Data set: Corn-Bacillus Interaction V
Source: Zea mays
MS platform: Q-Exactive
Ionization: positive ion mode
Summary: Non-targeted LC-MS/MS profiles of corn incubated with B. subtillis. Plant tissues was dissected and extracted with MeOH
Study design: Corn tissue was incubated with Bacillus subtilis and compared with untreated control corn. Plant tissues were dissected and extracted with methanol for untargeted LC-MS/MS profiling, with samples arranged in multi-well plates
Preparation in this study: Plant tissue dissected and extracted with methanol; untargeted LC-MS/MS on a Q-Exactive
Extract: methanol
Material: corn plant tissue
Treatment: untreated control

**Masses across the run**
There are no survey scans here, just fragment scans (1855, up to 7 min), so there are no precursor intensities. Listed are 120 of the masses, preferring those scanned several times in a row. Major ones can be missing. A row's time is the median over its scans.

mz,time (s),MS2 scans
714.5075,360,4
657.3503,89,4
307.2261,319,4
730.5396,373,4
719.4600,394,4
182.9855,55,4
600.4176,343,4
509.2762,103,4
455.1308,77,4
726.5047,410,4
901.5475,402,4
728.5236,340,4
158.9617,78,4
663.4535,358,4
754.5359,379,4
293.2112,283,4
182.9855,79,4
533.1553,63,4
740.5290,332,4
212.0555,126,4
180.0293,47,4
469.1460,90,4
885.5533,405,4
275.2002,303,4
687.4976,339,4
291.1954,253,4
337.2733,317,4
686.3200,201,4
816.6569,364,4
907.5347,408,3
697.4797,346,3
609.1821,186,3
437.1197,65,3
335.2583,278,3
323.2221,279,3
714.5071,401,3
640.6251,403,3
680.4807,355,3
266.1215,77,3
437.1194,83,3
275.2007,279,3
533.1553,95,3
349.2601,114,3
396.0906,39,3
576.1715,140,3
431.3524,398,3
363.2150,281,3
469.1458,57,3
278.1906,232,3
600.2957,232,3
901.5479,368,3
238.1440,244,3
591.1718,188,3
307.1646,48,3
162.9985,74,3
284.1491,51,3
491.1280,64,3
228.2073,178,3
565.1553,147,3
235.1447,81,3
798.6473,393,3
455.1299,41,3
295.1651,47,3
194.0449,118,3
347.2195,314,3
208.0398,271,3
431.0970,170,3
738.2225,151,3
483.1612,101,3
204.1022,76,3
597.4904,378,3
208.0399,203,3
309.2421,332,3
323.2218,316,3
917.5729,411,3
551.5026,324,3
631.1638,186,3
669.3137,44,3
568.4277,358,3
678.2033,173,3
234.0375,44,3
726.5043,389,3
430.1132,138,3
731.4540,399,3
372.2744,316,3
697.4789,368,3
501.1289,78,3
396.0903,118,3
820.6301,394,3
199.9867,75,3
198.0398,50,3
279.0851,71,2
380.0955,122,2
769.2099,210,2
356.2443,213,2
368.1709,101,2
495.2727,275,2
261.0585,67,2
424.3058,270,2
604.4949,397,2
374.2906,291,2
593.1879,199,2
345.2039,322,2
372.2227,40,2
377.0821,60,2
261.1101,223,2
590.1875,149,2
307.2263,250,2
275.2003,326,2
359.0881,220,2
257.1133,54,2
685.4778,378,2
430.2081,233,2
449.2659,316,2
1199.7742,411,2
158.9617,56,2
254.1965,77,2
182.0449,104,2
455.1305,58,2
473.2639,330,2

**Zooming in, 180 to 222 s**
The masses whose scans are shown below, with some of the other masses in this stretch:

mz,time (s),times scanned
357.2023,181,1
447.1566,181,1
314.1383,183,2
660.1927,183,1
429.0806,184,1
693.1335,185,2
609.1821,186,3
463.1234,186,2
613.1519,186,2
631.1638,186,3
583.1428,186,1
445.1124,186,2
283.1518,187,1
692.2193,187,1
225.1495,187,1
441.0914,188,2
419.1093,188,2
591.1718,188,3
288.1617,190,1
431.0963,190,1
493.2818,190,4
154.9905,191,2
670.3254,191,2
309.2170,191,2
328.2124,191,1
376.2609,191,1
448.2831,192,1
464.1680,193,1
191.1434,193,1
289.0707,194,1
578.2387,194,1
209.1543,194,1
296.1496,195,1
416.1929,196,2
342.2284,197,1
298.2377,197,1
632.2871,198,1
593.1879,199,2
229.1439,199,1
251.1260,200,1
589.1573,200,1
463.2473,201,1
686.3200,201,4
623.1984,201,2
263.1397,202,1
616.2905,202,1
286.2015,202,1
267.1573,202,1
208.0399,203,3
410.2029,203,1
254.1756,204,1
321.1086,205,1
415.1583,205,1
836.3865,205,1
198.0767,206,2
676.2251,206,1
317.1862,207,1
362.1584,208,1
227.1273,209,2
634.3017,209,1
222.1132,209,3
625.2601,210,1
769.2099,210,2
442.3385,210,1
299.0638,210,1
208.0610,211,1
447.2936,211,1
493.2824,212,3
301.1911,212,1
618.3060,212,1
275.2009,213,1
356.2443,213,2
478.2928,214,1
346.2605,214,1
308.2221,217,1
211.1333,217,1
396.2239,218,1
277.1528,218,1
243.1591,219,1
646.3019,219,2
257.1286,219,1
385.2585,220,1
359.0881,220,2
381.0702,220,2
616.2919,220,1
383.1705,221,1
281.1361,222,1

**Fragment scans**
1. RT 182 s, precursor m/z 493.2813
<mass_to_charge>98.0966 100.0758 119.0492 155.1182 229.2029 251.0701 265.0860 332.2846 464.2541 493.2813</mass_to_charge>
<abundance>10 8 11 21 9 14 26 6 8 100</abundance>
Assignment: Tentatively O=C1C2c3cc(ccc3OC2c2ccc(O)cc2)C2CC(O)=NCCCN1CCCCNCCCN2 or a related isomer (C28H36N4O4, [M+H]+).
Peaks: 493.2813: precursor; 464.2541: C27H34N3O4+ loss of CH3N; 265.0860: C17H13O3+; 251.0701: C16H11O3+; 229.2029: C11H25N4O+; 155.1182: C8H15N2O+; 119.0492: C8H7O+; 100.0758: C5H10NO+; 98.0966: C6H12N+
Candidates for C28H36N4O4 [M+H]+, with the chance of each: O=C1C2c3cc(ccc3OC2c2ccc(O)cc2)C2CC(O)=NCCCN1CCCCNCCCN2, p=0.35; O=C1CC2NCCCNCCCCN(CCCN1)C(=O)C=Cc1ccc(O)c(c1)Oc1ccc2cc1, p=0.12; O=C1CC2NCCCNCCCCN(CCCN1)C(=O)C1c3c(cccc32)OC1c1ccc(O)cc1, p=0.11; O=C1CC2NCCCCNCCCN(CCCN1)C(=O)C1c3cc2ccc3OC1c1ccc(O)cc1, p=0.06; not listed, p=0.36

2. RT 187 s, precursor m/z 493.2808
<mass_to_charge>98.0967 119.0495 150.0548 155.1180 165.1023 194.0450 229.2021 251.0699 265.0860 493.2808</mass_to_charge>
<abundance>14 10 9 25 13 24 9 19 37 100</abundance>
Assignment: Tentatively O=C1C2c3cc(ccc3OC2c2ccc(O)cc2)C2CC(O)=NCCCN1CCCCNCCCN2 or a related isomer (C28H36N4O4, [M+H]+).
Peaks: 493.2808: precursor; 265.0860: C17H13O3+; 251.0699: C16H11O3+; 229.2021: C11H25N4O+; 194.0450: C9H8NO4+; 165.1023: C9H13N2O+; 155.1180: C8H15N2O+; 150.0548: C8H8NO2+; 119.0495: C8H7O+; 98.0967: C6H12N+
Candidates for C28H36N4O4 [M+H]+, with the chance of each: O=C1C2c3cc(ccc3OC2c2ccc(O)cc2)C2CC(O)=NCCCN1CCCCNCCCN2, p=0.37; O=C1CC2NCCCCNCCCN(CCCN1)C(=O)C1c3cc2ccc3OC1c1ccc(O)cc1, p=0.08; O=C1CC2NCCCNCCCCN(CCCN1)C(=O)C=Cc1ccc(O)c(c1)Oc1ccc2cc1, p=0.08; O=C1CC2NCCCNCCCCN(CCCN1)C(=O)C1c3c(cccc32)OC1c1ccc(O)cc1, p=0.06; not listed, p=0.41

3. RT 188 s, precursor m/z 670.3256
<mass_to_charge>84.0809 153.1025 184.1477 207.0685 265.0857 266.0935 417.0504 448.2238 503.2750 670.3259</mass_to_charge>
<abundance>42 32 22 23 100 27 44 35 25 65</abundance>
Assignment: Low-mass fragments fit 153.1025 C8H13N2O+, 84.0809 C5H10N+. Commonly read as 84.0809 (lysine or pipecolate immonium), though other structures fit. Formula: undetermined. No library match.

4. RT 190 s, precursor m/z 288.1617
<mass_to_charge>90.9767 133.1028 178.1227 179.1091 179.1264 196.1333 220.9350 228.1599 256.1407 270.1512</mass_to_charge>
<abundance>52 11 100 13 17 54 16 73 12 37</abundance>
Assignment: Mass differences fit H2O to 270.1512. Formula candidates: C14H26NO3S+, score 0.20. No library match.

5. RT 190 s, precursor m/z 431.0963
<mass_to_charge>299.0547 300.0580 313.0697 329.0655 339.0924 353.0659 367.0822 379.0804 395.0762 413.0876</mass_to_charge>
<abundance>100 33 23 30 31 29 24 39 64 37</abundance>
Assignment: Ion formula C21H19O10+; adduct and structure open. May be an in-source fragment.
Peaks: 413.0876: C21H17O9+ loss of H2O; 395.0762: C21H15O8+ loss of 2 H2O; 367.0822: C20H15O7+ loss of CH2O2 + H2O; 353.0659: C19H13O7+ loss of C2H6O3; 329.0655: C17H13O7+ loss of C4H6O3; 313.0697: C17H13O6+ loss of C4H6O4; 299.0547: C16H11O6+ loss of C5H8O4

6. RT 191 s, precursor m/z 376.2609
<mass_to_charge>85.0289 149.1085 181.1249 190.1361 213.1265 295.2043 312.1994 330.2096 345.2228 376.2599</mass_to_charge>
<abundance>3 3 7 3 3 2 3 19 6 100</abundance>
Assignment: Low-mass fragments fit 85.0289 C4H5O2+. Formula: undetermined. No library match.

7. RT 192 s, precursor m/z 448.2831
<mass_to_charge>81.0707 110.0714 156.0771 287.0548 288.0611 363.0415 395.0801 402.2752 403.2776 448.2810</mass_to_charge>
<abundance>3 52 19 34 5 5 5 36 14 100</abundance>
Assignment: Low-mass fragments fit 110.0714 C5H8N3+. Commonly read as 110.0714 (histidine immonium), though other structures fit. Formula: undetermined. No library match.

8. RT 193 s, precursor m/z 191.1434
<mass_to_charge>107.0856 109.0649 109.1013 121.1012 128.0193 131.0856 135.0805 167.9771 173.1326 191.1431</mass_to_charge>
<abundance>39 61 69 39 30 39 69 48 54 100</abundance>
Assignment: Ion formula C13H19O+; adduct and structure open.
Peaks: 191.1431: precursor; 173.1326: C13H17+ loss of H2O; 135.0805: C9H11O+ loss of C4H8; 131.0856: C10H11+ loss of C3H8O; 121.1012: C9H13+ loss of C4H6O; 109.1013: C8H13+ loss of C5H6O; 109.0649: C7H9O+ loss of C6H10; 107.0856: C8H11+ loss of C5H8O
Candidates for C13H18O [M+H]+, with the chance of each: 4-(2,6,6-trimethylcyclohex-2-en-1-ylidene)but-3-en-2-one, CC(=O)C=C=C1C(C)=CCCC1(C)C, p=0.36; 4-[(E)-but-2-enylidene]-3,5,5-trimethylcyclohex-2-en-1-one, CC=CC=C1C(C)=CC(=O)CC1(C)C, p=0.07; 4,8,8a-trimethyl-1,4a,5,6-tetrahydronaphthalen-2-one, CC1=CC(=O)CC2(C)C(C)=CCCC12, p=0.04; not listed, p=0.53

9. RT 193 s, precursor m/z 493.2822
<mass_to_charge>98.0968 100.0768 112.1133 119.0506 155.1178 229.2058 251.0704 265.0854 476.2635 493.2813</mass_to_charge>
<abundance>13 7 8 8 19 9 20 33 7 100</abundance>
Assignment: Tentatively O=C1C2c3cc(ccc3OC2c2ccc(O)cc2)C2CC(O)=NCCCN1CCCCNCCCN2 or a related isomer (C28H36N4O4, [M+H]+).
Peaks: 493.2813: precursor; 265.0854: C17H13O3+; 251.0704: C16H11O3+; 155.1178: C8H15N2O+; 98.0968: C6H12N+
Candidates for C28H36N4O4 [M+H]+, with the chance of each: O=C1C2c3cc(ccc3OC2c2ccc(O)cc2)C2CC(O)=NCCCN1CCCCNCCCN2, p=0.35; O=C1CC2NCCCNCCCCN(CCCN1)C(=O)C=Cc1ccc(O)c(c1)Oc1ccc2cc1, p=0.12; O=C1CC2NCCCNCCCCN(CCCN1)C(=O)C1c3c(cccc32)OC1c1ccc(O)cc1, p=0.11; O=C1CC2NCCCCNCCCN(CCCN1)C(=O)C1c3cc2ccc3OC1c1ccc(O)cc1, p=0.06; not listed, p=0.36

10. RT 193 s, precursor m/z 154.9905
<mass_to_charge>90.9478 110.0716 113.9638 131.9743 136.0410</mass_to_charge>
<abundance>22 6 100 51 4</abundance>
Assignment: Reads as inorganic or metal-containing ion.

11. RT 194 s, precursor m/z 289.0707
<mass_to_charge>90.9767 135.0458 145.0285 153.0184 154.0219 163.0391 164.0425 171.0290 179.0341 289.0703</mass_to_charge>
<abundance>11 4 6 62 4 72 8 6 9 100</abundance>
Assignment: Neutral formula C15H12O6 ([M+H]+); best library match Eriodictyol, SMILES O=C1CC(c2ccc(O)c(O)c2)Oc2cc(O)cc(O)c21. Ambiguous: 3-(3,4-Dihydroxyphenyl)-1-(2,4,6-trihydroxyphenyl)prop-2-en-1-one (O=C(C=Cc1ccc(O)c(O)c1)c1c(O)cc(O)cc1O) fits too.
Peaks: 289.0703: precursor; 179.0341: C9H7O4+ loss of C6H6O2; 171.0290: C7H7O5+ loss of C8H6O; 163.0391: C9H7O3+ loss of C6H6O3; 153.0184: C7H5O4+ loss of C8H8O2; 145.0285: C9H5O2+ loss of C6H8O4

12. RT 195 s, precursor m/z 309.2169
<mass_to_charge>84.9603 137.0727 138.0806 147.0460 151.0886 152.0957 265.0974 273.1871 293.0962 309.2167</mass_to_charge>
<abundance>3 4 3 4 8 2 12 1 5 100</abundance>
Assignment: Best ion formula, uncertain: C17H29N2O3+. A better scan would help confirm this.

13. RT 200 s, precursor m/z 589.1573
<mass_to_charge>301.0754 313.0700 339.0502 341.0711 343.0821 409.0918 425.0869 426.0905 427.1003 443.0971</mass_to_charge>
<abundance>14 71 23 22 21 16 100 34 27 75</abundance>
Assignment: Best ion formula, uncertain: C28H29O14+.
Peaks: 443.0971: C22H19O10+ loss of C6H10O4; 425.0869: C22H17O9+ loss of C6H12O5; 409.0918: C22H17O8+ loss of C6H12O6; 343.0821: C18H15O7+; 341.0711: C11H17O12+; 339.0502: C18H11O7+; 313.0700: C17H13O6+; 301.0754: C9H17O11+

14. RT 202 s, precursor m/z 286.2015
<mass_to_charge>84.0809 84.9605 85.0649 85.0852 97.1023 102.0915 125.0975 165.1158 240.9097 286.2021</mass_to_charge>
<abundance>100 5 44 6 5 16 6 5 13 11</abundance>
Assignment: Ion formula C15H28NO4+; adduct and structure open.
Peaks: 286.2021: precursor; 102.0915: C5H12NO+ loss of C10H16O3; 85.0649: C5H9O+; 84.0809: C5H10N+

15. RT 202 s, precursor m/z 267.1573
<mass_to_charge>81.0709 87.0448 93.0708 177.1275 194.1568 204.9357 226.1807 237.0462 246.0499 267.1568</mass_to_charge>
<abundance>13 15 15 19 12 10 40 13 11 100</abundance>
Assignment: Best ion formula, uncertain: C13H24NaO4+. A better scan would help confirm this.

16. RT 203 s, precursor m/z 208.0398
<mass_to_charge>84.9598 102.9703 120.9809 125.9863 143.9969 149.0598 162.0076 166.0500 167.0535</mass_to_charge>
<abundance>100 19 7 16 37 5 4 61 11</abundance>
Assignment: Likely calcium adduct ion: CaC7H10N3O2+. A better scan would help confirm this.

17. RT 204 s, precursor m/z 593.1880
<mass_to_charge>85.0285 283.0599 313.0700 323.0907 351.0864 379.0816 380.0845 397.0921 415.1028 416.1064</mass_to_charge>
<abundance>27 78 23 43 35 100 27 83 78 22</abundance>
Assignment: Level 3: related to the [M+H]+ ion of isovitexin 2''-O-rhamnoside, CC1OC(OC2C(c3c(O)cc4oc(-c5ccc(O)cc5)cc(=O)c4c3O)OC(CO)C(O)C2O)C(O)C(O)C1O, with +CH2 (+14.0157 Da). So [M+H]+ of C28H32O14. The link is tentative.
Peaks: 415.1028: C21H19O9+ loss of C7H14O5; 397.0921: C21H17O8+ loss of C7H16O6; 351.0864: C20H15O6+; 323.0907: C19H15O5+; 313.0700: C17H13O6+; 283.0599: C16H11O5+; 85.0285: C4H5O2+

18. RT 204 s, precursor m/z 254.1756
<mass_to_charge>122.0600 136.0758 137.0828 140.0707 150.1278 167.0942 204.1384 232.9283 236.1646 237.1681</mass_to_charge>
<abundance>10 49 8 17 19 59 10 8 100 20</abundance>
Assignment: Ion C14H24NO3+, likely [M+H]+ of C14H23NO3; structure open.
Peaks: 236.1646: C14H22NO2+ loss of H2O; 204.1384: C13H18NO+; 167.0942: C9H13NO2+•; 150.1278: C10H16N+ loss of C4H8O3; 140.0707: C7H10NO2+ loss of C7H14O; 136.0758: C8H10NO+ loss of C6H14O2; 122.0600: C7H8NO+ loss of C7H16O2

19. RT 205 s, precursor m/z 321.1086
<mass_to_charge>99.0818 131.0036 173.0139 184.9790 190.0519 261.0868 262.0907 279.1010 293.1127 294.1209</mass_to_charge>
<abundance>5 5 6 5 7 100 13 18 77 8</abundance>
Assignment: Mass differences fit CO to 293.1127, C2H4O2 to 261.0868. Formula candidates: C15H17N2O6+, score 0.54. Top candidate: [M+H]+ of C15H16N2O6. Assuming C15H17N2O6+: assigned ions: 293.1127 C14H17N2O5+, 261.0868 C13H13N2O4+. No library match.

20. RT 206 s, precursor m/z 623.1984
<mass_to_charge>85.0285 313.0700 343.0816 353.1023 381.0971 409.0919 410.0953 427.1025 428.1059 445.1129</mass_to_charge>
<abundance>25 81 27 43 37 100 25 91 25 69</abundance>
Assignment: Ion C29H35O15+, likely [M+H]+ of C29H34O15; structure open.
Peaks: 445.1129: C22H21O10+ loss of C7H14O5; 427.1025: C22H19O9+ loss of C7H16O6; 381.0971: C21H17O7+; 353.1023: C20H17O6+; 343.0816: C18H15O7+; 313.0700: C17H13O6+; 85.0285: C4H5O2+

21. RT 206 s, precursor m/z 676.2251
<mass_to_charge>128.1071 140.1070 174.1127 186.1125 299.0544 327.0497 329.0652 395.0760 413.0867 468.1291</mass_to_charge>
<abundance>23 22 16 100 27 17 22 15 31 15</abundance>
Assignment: Best ion formula, uncertain: C32H38NO15+.
Peaks: 468.1291: C24H22NO9+; 413.0867: C21H17O9+; 395.0760: C21H15O8+; 329.0652: C17H13O7+; 327.0497: C17H11O7+; 299.0544: C16H11O6+; 186.1125: C9H16NO3+; 174.1127: C8H16NO3+; 140.1070: C8H14NO+; 128.1071: C7H14NO+

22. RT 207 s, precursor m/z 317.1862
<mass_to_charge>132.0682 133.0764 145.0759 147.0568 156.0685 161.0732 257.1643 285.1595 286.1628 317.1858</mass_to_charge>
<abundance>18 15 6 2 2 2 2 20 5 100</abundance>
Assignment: Ion C18H25N2O3+, likely [M+H]+ of C18H24N2O3; structure open.
Peaks: 317.1858: precursor; 285.1595: C17H21N2O2+ loss of CH4O; 257.1643: C16H21N2O+ loss of C2H4O2; 156.0685: C10H8N2+•; 145.0759: C9H9N2+ loss of C9H16O3; 133.0764: C8H9N2+ loss of C10H16O3; 132.0682: C8H8N2+•
Candidates for C18H24N2O3 [M+H]+, with the chance of each: Amquinate, CCCc1cc2c(O)c(C(=O)OC)cnc2cc1N(CC)CC, p=0.46; not listed, p=0.54

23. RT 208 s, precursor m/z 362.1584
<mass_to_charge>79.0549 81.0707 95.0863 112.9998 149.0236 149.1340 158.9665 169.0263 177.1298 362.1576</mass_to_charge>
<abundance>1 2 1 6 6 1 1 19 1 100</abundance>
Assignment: Low-mass fragments fit 79.0549 C6H7+. Formula candidates: C12H29NO9P+, score 0.17. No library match.

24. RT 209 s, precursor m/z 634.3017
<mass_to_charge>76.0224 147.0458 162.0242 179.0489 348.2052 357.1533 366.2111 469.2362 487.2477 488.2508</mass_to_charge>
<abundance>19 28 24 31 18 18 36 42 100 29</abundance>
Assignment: Ion C28H48N3O11S+, likely [M+H]+ of C28H47N3O11S; structure open.
Peaks: 487.2477: C23H39N2O7S+ loss of C5H9NO4; 469.2362: C23H37N2O6S+ loss of C5H11NO5; 348.2052: C19H28N2O4+•; 162.0242: C8H6N2S+•; 76.0224: C2H6NS+

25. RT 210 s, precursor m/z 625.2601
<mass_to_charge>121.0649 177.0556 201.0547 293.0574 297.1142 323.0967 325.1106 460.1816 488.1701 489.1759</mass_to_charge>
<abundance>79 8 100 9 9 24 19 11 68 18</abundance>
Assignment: Low-mass fragments fit 121.0649 C8H9O+. Formula: undetermined. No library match.

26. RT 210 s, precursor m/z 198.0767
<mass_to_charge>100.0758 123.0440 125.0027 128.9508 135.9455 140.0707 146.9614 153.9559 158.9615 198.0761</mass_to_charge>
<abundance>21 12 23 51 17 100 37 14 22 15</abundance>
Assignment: Best ion formula, uncertain: C9H12NO4+. This spectrum alone may not be enough to confirm it. Much of the strong signal is not assigned to this ion.

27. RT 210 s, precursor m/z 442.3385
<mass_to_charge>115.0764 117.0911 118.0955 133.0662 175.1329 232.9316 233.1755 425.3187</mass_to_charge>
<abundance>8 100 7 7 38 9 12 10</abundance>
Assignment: Tentatively PPG (7), CC(O)COC(C)COC(C)COC(C)COC(C)COC(C)COC(C)CO or a related isomer (C21H44O8, [M+NH4]+). This ion alone may not settle the call.
Peaks: 233.1755: C12H25O4+; 175.1329: C9H19O3+; 117.0911: C6H13O2+; 115.0764: C6H11O2+

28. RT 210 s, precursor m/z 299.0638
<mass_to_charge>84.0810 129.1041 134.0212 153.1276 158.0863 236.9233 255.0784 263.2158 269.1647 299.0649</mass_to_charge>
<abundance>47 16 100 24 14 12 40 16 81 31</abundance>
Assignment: Low-mass fragments fit 84.0810 C5H10N+. Commonly read as 84.0810 (lysine or pipecolate immonium), though other structures fit. Formula: undetermined. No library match.

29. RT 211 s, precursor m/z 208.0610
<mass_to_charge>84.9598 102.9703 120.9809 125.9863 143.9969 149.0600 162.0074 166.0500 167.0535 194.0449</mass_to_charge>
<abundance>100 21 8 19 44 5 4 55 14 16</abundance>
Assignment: Likely calcium adduct ion: CaC4H14N3O4+.

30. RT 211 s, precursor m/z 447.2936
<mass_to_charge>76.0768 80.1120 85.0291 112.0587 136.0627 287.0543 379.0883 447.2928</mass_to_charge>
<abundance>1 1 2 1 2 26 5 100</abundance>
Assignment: Elutes with scan 27, and the two masses fit one molecule, C21H44O8, as [M+NH4]+ there and [M+Na]+ here. That would make the ion C21H44NaO8+.

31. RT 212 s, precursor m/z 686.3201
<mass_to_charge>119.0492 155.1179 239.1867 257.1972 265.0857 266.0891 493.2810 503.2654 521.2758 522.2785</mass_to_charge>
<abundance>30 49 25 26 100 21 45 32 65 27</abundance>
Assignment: Low-mass fragments fit 155.1179 C8H15N2O+. Formula candidates: C38H48N5O3S2+, score 0.15. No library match.

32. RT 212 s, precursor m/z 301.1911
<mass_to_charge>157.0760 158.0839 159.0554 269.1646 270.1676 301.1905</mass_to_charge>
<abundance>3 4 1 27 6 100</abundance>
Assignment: Best ion formula, uncertain: C18H25N2O2+.
Peaks: 301.1905: precursor; 269.1646: C17H21N2O+ loss of CH4O; 159.0554: C9H7N2O+ loss of C9H18O; 158.0839: C10H10N2+•; 157.0760: C10H9N2+ loss of C8H16O2

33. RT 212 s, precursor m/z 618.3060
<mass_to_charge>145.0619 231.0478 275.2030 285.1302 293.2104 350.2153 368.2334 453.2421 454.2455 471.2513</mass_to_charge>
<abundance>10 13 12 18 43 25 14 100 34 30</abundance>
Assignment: Best ion formula, uncertain: C28H48N3O10S+.
Peaks: 453.2421: C23H37N2O5S+ loss of C5H11NO5; 350.2153: C20H32NO2S+; 293.2104: C18H29O3+; 231.0478: C13H11O2S+
Candidates for C28H47N3O10S [M+H]+, with the chance of each: CCCCCC(O)C(C=CC(=O)CCCCCCCC(=O)O)SCC(NC(=O)CCC(N)C(=O)O)C(=O)NCC(=O)O (in silico), p=0.13; not listed, p=0.87

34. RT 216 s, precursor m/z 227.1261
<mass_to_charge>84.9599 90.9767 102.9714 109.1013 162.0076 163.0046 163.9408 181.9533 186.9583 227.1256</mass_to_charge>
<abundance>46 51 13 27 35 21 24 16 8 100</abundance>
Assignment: Best ion formula, uncertain: C10H20NaO4+. This spectrum alone may not be enough to confirm it. Much of the strong signal is not assigned to this ion.

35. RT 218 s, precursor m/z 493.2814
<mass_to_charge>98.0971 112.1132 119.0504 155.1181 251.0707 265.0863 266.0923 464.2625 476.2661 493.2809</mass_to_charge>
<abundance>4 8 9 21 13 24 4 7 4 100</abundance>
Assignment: Tentatively O=C1C2c3cc(ccc3OC2c2ccc(O)cc2)C2CC(O)=NCCCN1CCCCNCCCN2 or a related isomer (C28H36N4O4, [M+H]+).
Peaks: 493.2809: precursor; 265.0863: C17H13O3+; 251.0707: C16H11O3+; 155.1181: C8H15N2O+; 98.0971: C6H12N+
Candidates for C28H36N4O4 [M+H]+, with the chance of each: O=C1C2c3cc(ccc3OC2c2ccc(O)cc2)C2CC(O)=NCCCN1CCCCNCCCN2, p=0.35; O=C1CC2NCCCNCCCCN(CCCN1)C(=O)C=Cc1ccc(O)c(c1)Oc1ccc2cc1, p=0.12; O=C1CC2NCCCNCCCCN(CCCN1)C(=O)C1c3c(cccc32)OC1c1ccc(O)cc1, p=0.11; O=C1CC2NCCCCNCCCN(CCCN1)C(=O)C1c3cc2ccc3OC1c1ccc(O)cc1, p=0.06; not listed, p=0.36

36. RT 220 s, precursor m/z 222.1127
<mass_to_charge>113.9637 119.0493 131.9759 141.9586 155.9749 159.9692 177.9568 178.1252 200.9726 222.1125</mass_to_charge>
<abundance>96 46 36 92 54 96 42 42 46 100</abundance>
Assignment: Best ion formula, uncertain: C12H16NO3+. A better scan would help confirm this. Much of the strong signal is not assigned to this ion.

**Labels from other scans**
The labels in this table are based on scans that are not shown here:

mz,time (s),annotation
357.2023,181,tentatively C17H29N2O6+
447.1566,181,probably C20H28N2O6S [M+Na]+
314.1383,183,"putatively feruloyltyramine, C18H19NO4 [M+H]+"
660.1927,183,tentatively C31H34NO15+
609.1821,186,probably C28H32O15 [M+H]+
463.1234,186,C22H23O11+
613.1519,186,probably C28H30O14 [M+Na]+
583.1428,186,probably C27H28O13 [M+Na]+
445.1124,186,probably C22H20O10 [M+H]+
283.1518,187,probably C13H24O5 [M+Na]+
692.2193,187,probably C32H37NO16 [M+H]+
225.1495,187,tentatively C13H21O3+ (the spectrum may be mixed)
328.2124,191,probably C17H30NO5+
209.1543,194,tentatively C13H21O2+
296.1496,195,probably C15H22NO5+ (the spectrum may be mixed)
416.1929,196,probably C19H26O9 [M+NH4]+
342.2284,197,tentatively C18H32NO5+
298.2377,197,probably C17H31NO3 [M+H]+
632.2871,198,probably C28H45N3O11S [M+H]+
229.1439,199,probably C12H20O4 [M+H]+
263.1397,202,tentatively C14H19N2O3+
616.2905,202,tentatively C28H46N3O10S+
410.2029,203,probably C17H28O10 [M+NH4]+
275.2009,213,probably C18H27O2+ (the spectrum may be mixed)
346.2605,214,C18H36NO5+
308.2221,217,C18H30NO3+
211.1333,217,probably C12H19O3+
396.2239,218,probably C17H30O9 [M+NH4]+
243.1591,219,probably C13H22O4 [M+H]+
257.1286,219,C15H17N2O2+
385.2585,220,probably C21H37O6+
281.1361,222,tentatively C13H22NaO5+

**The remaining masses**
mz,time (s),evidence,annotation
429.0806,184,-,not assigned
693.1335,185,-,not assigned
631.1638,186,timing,probably [M+Na]+ of the molecule that gives 609.1821 (C28H32O15)
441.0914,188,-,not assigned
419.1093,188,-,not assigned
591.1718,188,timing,probably [M+H-H2O]+ of the molecule that gives 609.1821 (C28H32O15)
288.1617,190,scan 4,not assigned
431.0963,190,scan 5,C21H19O10+
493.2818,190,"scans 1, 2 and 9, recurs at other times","tentatively O=C1C2c3cc(ccc3OC2c2ccc(O)cc2)C2CC(O)=NCCCN1CCCCNCCCN2 or an isomer, C28H36N4O4 [M+H]+ (perhaps background, or a peak's tail)"
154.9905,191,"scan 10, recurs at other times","probably an inorganic or metal-containing ion (perhaps background, or a peak's tail)"
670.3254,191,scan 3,not assigned
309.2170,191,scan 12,tentatively C17H29N2O3+
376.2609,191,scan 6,not assigned
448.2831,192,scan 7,not assigned
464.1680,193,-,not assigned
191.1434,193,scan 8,C13H19O+
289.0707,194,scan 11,"putatively Eriodictyol or an isomer, C15H12O6 [M+H]+"
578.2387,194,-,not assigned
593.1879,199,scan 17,probably C28H32O14 [M+H]+
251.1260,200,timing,probably [M+Na]+ of the molecule that gives 229.1439 (C12H20O4)
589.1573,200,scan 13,tentatively C28H29O14+
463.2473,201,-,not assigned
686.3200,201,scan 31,not assigned
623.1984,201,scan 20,probably C29H34O15 [M+H]+
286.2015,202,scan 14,C15H28NO4+
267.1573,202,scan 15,tentatively C13H24NaO4+
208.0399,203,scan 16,probably a calcium adduct ion
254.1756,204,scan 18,probably C14H23NO3 [M+H]+
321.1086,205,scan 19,not assigned
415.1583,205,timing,probably [M+Na]+ of the molecule that gives 410.2029 (C17H28O10)
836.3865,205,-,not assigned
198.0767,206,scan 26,tentatively C9H12NO4+ (the spectrum may be mixed)
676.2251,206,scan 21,tentatively C32H38NO15+
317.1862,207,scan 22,probably C18H24N2O3 [M+H]+
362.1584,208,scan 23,not assigned
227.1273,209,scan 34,tentatively C10H20NaO4+ (the spectrum may be mixed)
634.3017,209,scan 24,probably C28H47N3O11S [M+H]+
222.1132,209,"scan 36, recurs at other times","tentatively C12H16NO3+ (the spectrum may be mixed) (perhaps background, or a peak's tail)"
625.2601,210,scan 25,not assigned
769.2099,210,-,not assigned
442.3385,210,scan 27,"tentatively PPG (7) or an isomer, C21H44O8 [M+NH4]+, usually a lab contaminant"
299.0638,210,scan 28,not assigned
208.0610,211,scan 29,probably a calcium adduct ion
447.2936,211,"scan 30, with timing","probably [M+Na]+ of the molecule that gives 442.3385 (tentatively PPG (7) or an isomer), usually a lab contaminant"
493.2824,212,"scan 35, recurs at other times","tentatively O=C1C2c3cc(ccc3OC2c2ccc(O)cc2)C2CC(O)=NCCCN1CCCCNCCCN2 or an isomer, C28H36N4O4 [M+H]+ (perhaps background, or a peak's tail)"
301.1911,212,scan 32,tentatively C18H25N2O2+
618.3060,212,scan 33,tentatively C28H48N3O10S+
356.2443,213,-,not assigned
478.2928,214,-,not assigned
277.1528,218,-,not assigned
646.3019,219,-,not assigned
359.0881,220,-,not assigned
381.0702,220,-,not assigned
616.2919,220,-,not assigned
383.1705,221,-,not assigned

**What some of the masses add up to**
- At 186 s, 3 masses probably come from one molecule, C28H32O15: 609.1821 [M+H]+, 631.1638 [M+Na]+ and 591.1718 [M+H-H2O]+.
- At 199 s, 2 masses probably come from one molecule, C12H20O4: 229.1439 [M+H]+ and 251.1260 [M+Na]+.
- At 203 s, 2 masses probably come from one molecule, C17H28O10: 410.2029 [M+NH4]+ and 415.1583 [M+Na]+.
- At 210 s, 2 masses probably come from one molecule, tentatively PPG (7) or an isomer (C21H44O8), usually a lab contaminant: 442.3385 [M+NH4]+ and 447.2936 [M+Na]+.